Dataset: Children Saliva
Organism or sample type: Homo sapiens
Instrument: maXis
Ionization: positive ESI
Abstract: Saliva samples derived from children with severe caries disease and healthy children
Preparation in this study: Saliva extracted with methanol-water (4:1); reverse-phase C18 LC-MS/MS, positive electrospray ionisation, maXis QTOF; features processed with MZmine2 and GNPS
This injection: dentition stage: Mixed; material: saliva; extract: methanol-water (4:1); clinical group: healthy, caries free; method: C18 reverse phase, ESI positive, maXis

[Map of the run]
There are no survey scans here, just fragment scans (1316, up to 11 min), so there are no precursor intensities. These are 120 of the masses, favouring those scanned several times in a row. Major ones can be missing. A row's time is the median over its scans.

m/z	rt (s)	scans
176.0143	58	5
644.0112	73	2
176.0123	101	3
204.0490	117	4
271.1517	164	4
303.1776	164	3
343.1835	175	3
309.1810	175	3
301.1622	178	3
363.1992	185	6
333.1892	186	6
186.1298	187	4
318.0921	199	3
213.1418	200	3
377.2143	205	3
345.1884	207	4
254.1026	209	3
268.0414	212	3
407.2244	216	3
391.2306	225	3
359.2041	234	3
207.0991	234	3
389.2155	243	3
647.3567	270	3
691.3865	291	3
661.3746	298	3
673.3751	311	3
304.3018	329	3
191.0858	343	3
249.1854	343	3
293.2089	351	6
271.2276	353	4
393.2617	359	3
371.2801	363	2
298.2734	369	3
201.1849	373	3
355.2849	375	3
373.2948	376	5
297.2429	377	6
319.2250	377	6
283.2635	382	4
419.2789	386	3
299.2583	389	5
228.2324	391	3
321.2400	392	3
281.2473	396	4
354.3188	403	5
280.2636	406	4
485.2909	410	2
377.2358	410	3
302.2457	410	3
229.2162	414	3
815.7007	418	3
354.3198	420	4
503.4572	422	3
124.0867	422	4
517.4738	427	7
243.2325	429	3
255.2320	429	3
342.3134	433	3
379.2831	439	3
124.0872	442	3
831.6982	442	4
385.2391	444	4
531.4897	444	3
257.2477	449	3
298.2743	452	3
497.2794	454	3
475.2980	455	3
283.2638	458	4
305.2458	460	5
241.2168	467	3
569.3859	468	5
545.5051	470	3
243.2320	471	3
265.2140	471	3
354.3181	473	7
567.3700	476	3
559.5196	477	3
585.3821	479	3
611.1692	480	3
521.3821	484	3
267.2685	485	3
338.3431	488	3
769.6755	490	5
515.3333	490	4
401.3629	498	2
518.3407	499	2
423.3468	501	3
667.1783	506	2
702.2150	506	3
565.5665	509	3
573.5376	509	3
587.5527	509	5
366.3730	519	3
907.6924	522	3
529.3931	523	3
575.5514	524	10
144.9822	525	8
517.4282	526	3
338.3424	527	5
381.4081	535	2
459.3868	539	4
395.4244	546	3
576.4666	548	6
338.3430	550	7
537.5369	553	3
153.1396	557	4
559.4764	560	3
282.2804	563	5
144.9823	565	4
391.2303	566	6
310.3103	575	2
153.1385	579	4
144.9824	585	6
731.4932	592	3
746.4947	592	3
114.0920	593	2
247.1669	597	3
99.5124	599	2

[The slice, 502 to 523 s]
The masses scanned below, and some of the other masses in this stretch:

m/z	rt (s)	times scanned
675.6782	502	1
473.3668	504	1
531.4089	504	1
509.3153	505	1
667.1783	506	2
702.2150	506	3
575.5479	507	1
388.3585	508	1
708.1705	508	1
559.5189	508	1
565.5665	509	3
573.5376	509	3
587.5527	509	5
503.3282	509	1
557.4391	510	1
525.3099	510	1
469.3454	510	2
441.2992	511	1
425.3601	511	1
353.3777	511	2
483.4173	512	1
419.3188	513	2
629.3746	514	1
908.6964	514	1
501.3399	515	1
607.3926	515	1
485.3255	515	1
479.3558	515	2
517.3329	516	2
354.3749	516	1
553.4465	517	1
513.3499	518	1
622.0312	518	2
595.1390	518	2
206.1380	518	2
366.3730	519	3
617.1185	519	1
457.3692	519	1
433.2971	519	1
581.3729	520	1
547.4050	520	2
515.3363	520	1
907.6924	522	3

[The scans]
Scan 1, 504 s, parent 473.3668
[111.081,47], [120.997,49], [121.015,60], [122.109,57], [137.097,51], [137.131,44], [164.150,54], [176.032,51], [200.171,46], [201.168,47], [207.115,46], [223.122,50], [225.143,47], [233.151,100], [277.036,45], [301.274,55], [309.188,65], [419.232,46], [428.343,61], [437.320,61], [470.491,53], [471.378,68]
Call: Precursor loses CH3NO to 428.343. Small ions: 111.081 C7H11O+.

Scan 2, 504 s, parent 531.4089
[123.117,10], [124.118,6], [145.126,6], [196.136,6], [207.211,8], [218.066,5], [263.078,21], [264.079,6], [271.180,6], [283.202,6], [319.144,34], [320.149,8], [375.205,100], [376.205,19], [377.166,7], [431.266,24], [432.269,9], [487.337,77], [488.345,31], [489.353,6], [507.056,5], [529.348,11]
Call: Ion formula probably C33H55O5+. A better scan would help confirm this. Some main peaks are unassigned, so the spectrum may be mixed.

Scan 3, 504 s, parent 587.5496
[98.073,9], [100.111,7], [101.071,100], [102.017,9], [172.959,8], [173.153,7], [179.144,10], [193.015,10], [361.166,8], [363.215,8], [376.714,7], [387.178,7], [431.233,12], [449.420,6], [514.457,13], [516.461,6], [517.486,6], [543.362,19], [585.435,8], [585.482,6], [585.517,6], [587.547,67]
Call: Ion formula probably C36H72N2NaO2+. Another ion of the same compound would help confirm this. Estimated probability 0.63.
Fragment ions: 100.111: C6H14N+; 101.071: C4H9N2O+; 173.153: C10H21O2+; 179.144: C12H19O+; 514.457: C32H61NNaO2+ (loss of C4H11N); 587.547: C36H72N2NaO2+ (precursor)

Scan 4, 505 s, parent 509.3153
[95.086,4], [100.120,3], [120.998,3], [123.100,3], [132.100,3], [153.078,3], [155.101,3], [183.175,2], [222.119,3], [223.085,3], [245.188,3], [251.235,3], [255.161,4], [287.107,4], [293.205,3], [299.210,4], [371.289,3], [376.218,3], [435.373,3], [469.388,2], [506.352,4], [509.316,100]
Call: Ion formula probably C30H47NaO3P+. Another ion of the same compound would help confirm this.

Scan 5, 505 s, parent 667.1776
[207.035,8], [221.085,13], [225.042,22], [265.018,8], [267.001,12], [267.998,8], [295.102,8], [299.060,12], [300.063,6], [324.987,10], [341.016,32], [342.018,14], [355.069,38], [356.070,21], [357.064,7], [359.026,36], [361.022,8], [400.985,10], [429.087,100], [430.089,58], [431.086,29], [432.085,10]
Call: Likely siloxane background ion. Estimated probability 0.95.

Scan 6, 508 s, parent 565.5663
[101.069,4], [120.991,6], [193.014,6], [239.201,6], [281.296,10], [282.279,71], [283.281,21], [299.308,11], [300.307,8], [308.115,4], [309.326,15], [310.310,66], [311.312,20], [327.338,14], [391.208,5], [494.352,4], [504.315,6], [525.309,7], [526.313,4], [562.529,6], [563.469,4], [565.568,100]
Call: [M+H]+ of C36H72N2O2; a weak lead is N-[2-(hexadecanoylamino)ethyl]octadecanamide, CCCCCCCCCCCCCCCCCC(=O)NCCNC(=O)CCCCCCCCCCCCCCC or something close to it. A better scan would help confirm this. Estimated probability 0.69.
Fragment ions: 239.201: C15H27O2+; 281.296: C18H37N2+; 282.279: C18H36NO+; 309.326: C20H41N2+; 310.310: C20H40NO+; 327.338: C20H43N2O+; 565.568: C36H73N2O2+ (precursor)

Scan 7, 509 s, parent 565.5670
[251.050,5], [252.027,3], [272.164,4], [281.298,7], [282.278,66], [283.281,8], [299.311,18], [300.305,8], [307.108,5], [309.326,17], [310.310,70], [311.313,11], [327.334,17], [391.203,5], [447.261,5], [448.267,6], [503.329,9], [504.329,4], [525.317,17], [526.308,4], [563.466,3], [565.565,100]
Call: [M+H]+ of C36H72N2O2; probably N-[2-(hexadecanoylamino)ethyl]octadecanamide, CCCCCCCCCCCCCCCCCC(=O)NCCNC(=O)CCCCCCCCCCCCCCC or a near isomer. A better scan would help confirm this. Estimated probability 0.74.
Fragment ions: 282.278: C18H36NO+; 309.326: C20H41N2+; 310.310: C20H40NO+; 327.334: C20H43N2O+; 565.565: C36H73N2O2+ (precursor)

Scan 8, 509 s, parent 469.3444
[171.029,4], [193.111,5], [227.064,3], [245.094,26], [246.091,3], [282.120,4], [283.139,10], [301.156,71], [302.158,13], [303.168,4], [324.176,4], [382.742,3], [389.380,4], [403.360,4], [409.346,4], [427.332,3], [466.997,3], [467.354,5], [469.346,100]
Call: Candidate ion formulas, none certain: C29H45N2O3+ 0.09.

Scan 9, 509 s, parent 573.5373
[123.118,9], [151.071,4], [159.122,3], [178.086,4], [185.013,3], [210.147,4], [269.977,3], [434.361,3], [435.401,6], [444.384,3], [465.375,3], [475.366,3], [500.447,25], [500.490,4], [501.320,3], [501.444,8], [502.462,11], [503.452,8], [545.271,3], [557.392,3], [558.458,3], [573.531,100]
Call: Small ions: 123.118 C9H15+. Candidate ion formulas, none certain: C37H69N2O2+ 0.23.

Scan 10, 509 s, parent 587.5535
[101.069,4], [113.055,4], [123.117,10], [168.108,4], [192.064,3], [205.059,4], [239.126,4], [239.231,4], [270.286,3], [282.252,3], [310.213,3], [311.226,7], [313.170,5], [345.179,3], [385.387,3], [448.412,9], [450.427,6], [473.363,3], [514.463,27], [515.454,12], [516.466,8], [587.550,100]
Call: Comes out with scan 7, and the two masses fit one molecule, C36H72N2O2, as [M+H]+ there and [M+Na]+ here. So this ion is probably C36H72N2NaO2+.

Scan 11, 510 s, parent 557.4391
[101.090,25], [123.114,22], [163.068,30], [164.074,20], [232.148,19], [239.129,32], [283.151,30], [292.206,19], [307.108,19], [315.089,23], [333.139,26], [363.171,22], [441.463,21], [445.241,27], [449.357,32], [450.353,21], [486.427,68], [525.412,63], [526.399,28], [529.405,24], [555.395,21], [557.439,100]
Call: Precursor loses C2H4 to 529.405, CH4O to 525.412.

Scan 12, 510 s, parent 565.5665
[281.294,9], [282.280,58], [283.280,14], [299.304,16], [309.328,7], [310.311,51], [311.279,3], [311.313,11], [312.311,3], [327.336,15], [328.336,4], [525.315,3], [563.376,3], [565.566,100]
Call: [M+H]+ of C36H72N2O2; probably N-[2-(hexadecanoylamino)ethyl]octadecanamide, CCCCCCCCCCCCCCCCCC(=O)NCCNC(=O)CCCCCCCCCCCCCCC or a near isomer. Estimated probability 0.72.
Fragment ions: 281.294: C18H37N2+; 282.280: C18H36NO+; 299.304: C18H39N2O+; 309.328: C20H41N2+; 310.311: C20H40NO+; 327.336: C20H43N2O+; 565.566: C36H73N2O2+ (precursor)

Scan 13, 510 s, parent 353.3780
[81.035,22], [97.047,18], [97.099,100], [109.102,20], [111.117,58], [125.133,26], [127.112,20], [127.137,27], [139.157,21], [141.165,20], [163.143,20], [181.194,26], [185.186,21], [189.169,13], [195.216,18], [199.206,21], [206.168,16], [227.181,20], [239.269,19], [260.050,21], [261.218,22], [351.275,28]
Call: Ion formula probably C24H49O+. Some main peaks are unassigned, so the spectrum may be mixed.

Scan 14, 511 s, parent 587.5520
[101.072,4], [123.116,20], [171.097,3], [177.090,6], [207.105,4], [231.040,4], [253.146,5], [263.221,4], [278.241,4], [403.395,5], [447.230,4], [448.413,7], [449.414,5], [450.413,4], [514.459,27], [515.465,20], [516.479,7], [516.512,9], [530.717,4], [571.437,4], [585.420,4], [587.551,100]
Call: Appears at about the same time as scan 7, and together they fit one molecule, C36H72N2O2, as [M+H]+ there and [M+Na]+ here. [M+Na]+ of C36H72N2O2; a weak lead is N-[2-(hexadecanoylamino)ethyl]octadecanamide, CCCCCCCCCCCCCCCCCC(=O)NCCNC(=O)CCCCCCCCCCCCCCC or something close to it. Another ion of the same compound would help confirm this. Estimated probability 0.69.
Fragment ions: 123.116: C9H15+; 403.395: C28H51O+; 514.459: C32H61NNaO2+ (loss of C4H11N); 587.551: C36H72N2NaO2+ (precursor)

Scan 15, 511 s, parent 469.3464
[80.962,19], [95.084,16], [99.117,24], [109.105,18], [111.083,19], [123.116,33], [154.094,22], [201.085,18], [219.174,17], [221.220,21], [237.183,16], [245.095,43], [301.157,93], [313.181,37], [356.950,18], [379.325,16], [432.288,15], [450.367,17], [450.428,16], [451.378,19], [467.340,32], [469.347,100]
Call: Ion formula probably C27H50O4P+. A better scan would help confirm this.

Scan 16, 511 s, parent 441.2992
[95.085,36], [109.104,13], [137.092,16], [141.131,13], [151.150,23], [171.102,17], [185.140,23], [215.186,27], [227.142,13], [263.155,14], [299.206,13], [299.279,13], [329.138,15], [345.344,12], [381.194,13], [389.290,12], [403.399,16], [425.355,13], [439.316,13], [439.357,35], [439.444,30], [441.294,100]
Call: Ion formula probably C26H42NaO4+. Another ion of the same compound would help confirm this. Some main peaks are unassigned, so the spectrum may be mixed.

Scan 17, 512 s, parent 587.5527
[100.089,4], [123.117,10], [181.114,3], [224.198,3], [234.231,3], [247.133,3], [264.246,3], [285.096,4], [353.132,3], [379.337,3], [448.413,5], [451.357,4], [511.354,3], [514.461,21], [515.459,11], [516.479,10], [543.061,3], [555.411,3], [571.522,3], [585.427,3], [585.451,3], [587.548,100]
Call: Appears at about the same time as scan 7, and the two masses fit one molecule, C36H72N2O2, as [M+H]+ there and [M+Na]+ here. The ion is then C36H72N2NaO2+.

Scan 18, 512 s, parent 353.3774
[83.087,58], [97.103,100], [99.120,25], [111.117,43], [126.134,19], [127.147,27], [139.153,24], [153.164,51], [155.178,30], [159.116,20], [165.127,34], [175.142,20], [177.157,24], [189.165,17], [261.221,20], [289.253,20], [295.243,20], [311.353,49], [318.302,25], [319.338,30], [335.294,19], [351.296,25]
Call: Ion formula probably C24H49O+. A better scan would help confirm this.

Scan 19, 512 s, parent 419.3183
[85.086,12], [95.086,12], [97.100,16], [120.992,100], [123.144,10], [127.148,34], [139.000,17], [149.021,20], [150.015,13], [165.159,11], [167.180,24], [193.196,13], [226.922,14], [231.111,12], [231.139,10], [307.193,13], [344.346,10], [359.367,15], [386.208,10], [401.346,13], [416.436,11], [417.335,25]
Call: Ion formula probably C26H43O4+. A better scan would help confirm this.

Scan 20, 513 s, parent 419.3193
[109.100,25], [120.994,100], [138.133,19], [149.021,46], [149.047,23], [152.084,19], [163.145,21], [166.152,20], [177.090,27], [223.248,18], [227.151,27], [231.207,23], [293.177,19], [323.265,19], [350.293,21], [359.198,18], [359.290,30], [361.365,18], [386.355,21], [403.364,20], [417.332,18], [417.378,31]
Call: Ion formula probably C26H43O4+. A better scan would help confirm this. Some main peaks are unassigned, so the spectrum may be mixed.

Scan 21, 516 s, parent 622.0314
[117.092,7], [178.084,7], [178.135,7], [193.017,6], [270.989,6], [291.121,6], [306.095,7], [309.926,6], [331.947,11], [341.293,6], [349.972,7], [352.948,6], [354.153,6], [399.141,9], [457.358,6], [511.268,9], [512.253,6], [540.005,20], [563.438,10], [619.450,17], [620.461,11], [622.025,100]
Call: Small ions: 117.092 C6H13O2+.

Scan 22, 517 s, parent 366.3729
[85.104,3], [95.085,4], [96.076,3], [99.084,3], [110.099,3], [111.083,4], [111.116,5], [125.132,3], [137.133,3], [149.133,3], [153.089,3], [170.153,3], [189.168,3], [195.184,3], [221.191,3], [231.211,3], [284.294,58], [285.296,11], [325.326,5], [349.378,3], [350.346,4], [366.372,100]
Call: Ion formula probably C24H48NO+. Estimated probability 0.81.
Fragment ions: 95.085: C7H11+; 111.116: C8H15+; 125.132: C9H17+; 137.133: C10H17+; 149.133: C11H17+; 170.153: C10H20NO+ (loss of C14H28); 284.294: C18H38NO+ (loss of C6H10); 366.372: C24H48NO+ (precursor)

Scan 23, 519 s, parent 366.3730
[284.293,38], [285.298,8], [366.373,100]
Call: Ion formula C24H48NO+; adduct and structure open. Estimated probability 0.97.
Chance of each structure for C24H47NO [M+H]+: N-cyclohexyloctadecanamide, CCCCCCCCCCCCCCCCCC(=O)NC1CCCCC1 (0.16); N-cyclohexyl-7-ethyl-2-pentylundecanamide, CCCCCC(CCCCC(CC)CCCC)C(=O)NC1CCCCC1 (0.07); other (0.77)
Fragment ions: 284.293: C18H38NO+ (loss of C6H10); 366.373: C24H48NO+ (precursor)

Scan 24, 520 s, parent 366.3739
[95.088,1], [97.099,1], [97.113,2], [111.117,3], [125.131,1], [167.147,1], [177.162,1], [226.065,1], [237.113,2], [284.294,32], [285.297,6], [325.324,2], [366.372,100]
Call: Ion formula probably C24H48NO+. Estimated probability 0.81.
Chance of each structure for C24H47NO [M+H]+: N-cyclohexyloctadecanamide, CCCCCCCCCCCCCCCCCC(=O)NC1CCCCC1 (0.13); N-cyclohexyl-7-ethyl-2-pentylundecanamide, CCCCCC(CCCCC(CC)CCCC)C(=O)NC1CCCCC1 (0.04); N-(3-ethylcyclobutyl)octadecanamide, CCCCCCCCCCCCCCCCCC(=O)NC1CC(CC)C1 (0.03); other (0.80)
Fragment ions: 111.117: C8H15+; 284.294: C18H38NO+ (loss of C6H10); 366.372: C24H48NO+ (precursor)

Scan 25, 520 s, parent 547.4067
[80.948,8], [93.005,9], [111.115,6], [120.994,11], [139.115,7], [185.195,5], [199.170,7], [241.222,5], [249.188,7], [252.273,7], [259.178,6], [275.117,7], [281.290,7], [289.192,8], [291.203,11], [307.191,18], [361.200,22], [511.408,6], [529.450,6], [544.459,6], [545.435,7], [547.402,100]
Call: Ion formula probably C30H59O6S+. A better scan would help confirm this.

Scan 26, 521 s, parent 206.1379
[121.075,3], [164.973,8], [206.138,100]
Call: Ion formula probably C9H20NO4+. A better scan would help confirm this.

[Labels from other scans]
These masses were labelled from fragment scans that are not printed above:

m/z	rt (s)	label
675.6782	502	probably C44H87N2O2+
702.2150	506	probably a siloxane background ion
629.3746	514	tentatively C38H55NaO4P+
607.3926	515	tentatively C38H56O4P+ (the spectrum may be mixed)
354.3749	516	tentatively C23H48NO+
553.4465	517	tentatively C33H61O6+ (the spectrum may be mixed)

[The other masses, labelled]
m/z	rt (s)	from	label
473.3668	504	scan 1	not assigned
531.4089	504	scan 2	tentatively C33H55O5+ (the spectrum may be mixed)
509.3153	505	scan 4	tentatively C30H47NaO3P+
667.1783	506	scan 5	probably a siloxane background ion
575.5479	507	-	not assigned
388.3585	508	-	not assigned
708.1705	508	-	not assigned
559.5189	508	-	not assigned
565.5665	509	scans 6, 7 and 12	likely N-[2-(hexadecanoylamino)ethyl]octadecanamide or an isomer, C36H72N2O2 [M+H]+, usually a lab contaminant
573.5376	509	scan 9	not assigned
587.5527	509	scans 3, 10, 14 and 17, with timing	probably [M+Na]+ of the molecule that gives 565.5665 (likely N-[2-(hexadecanoylamino)ethyl]octadecanamide or an isomer), usually a lab contaminant
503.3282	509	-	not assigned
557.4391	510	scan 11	not assigned
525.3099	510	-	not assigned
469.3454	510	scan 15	tentatively C27H50O4P+
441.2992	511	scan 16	tentatively C26H42NaO4+ (the spectrum may be mixed)
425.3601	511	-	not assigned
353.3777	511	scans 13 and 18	tentatively C24H49O+ (the spectrum may be mixed)
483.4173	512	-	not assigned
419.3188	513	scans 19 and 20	tentatively C26H43O4+
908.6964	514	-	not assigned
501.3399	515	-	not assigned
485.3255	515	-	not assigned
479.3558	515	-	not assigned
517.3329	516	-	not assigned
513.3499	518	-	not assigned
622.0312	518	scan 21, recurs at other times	not assigned (perhaps background, or a peak's tail)
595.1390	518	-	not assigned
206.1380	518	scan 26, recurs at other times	tentatively C9H20NO4+ (perhaps background, or a peak's tail)
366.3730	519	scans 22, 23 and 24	tentatively C24H48NO+
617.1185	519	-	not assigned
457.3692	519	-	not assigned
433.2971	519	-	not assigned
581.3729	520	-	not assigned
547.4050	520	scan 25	tentatively C30H59O6S+
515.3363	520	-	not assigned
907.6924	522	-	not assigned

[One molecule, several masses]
- At 509 s, 2 masses probably come from one molecule, likely N-[2-(hexadecanoylamino)ethyl]octadecanamide or an isomer (C36H72N2O2), usually a lab contaminant: 565.5665 [M+H]+ and 587.5527 [M+Na]+.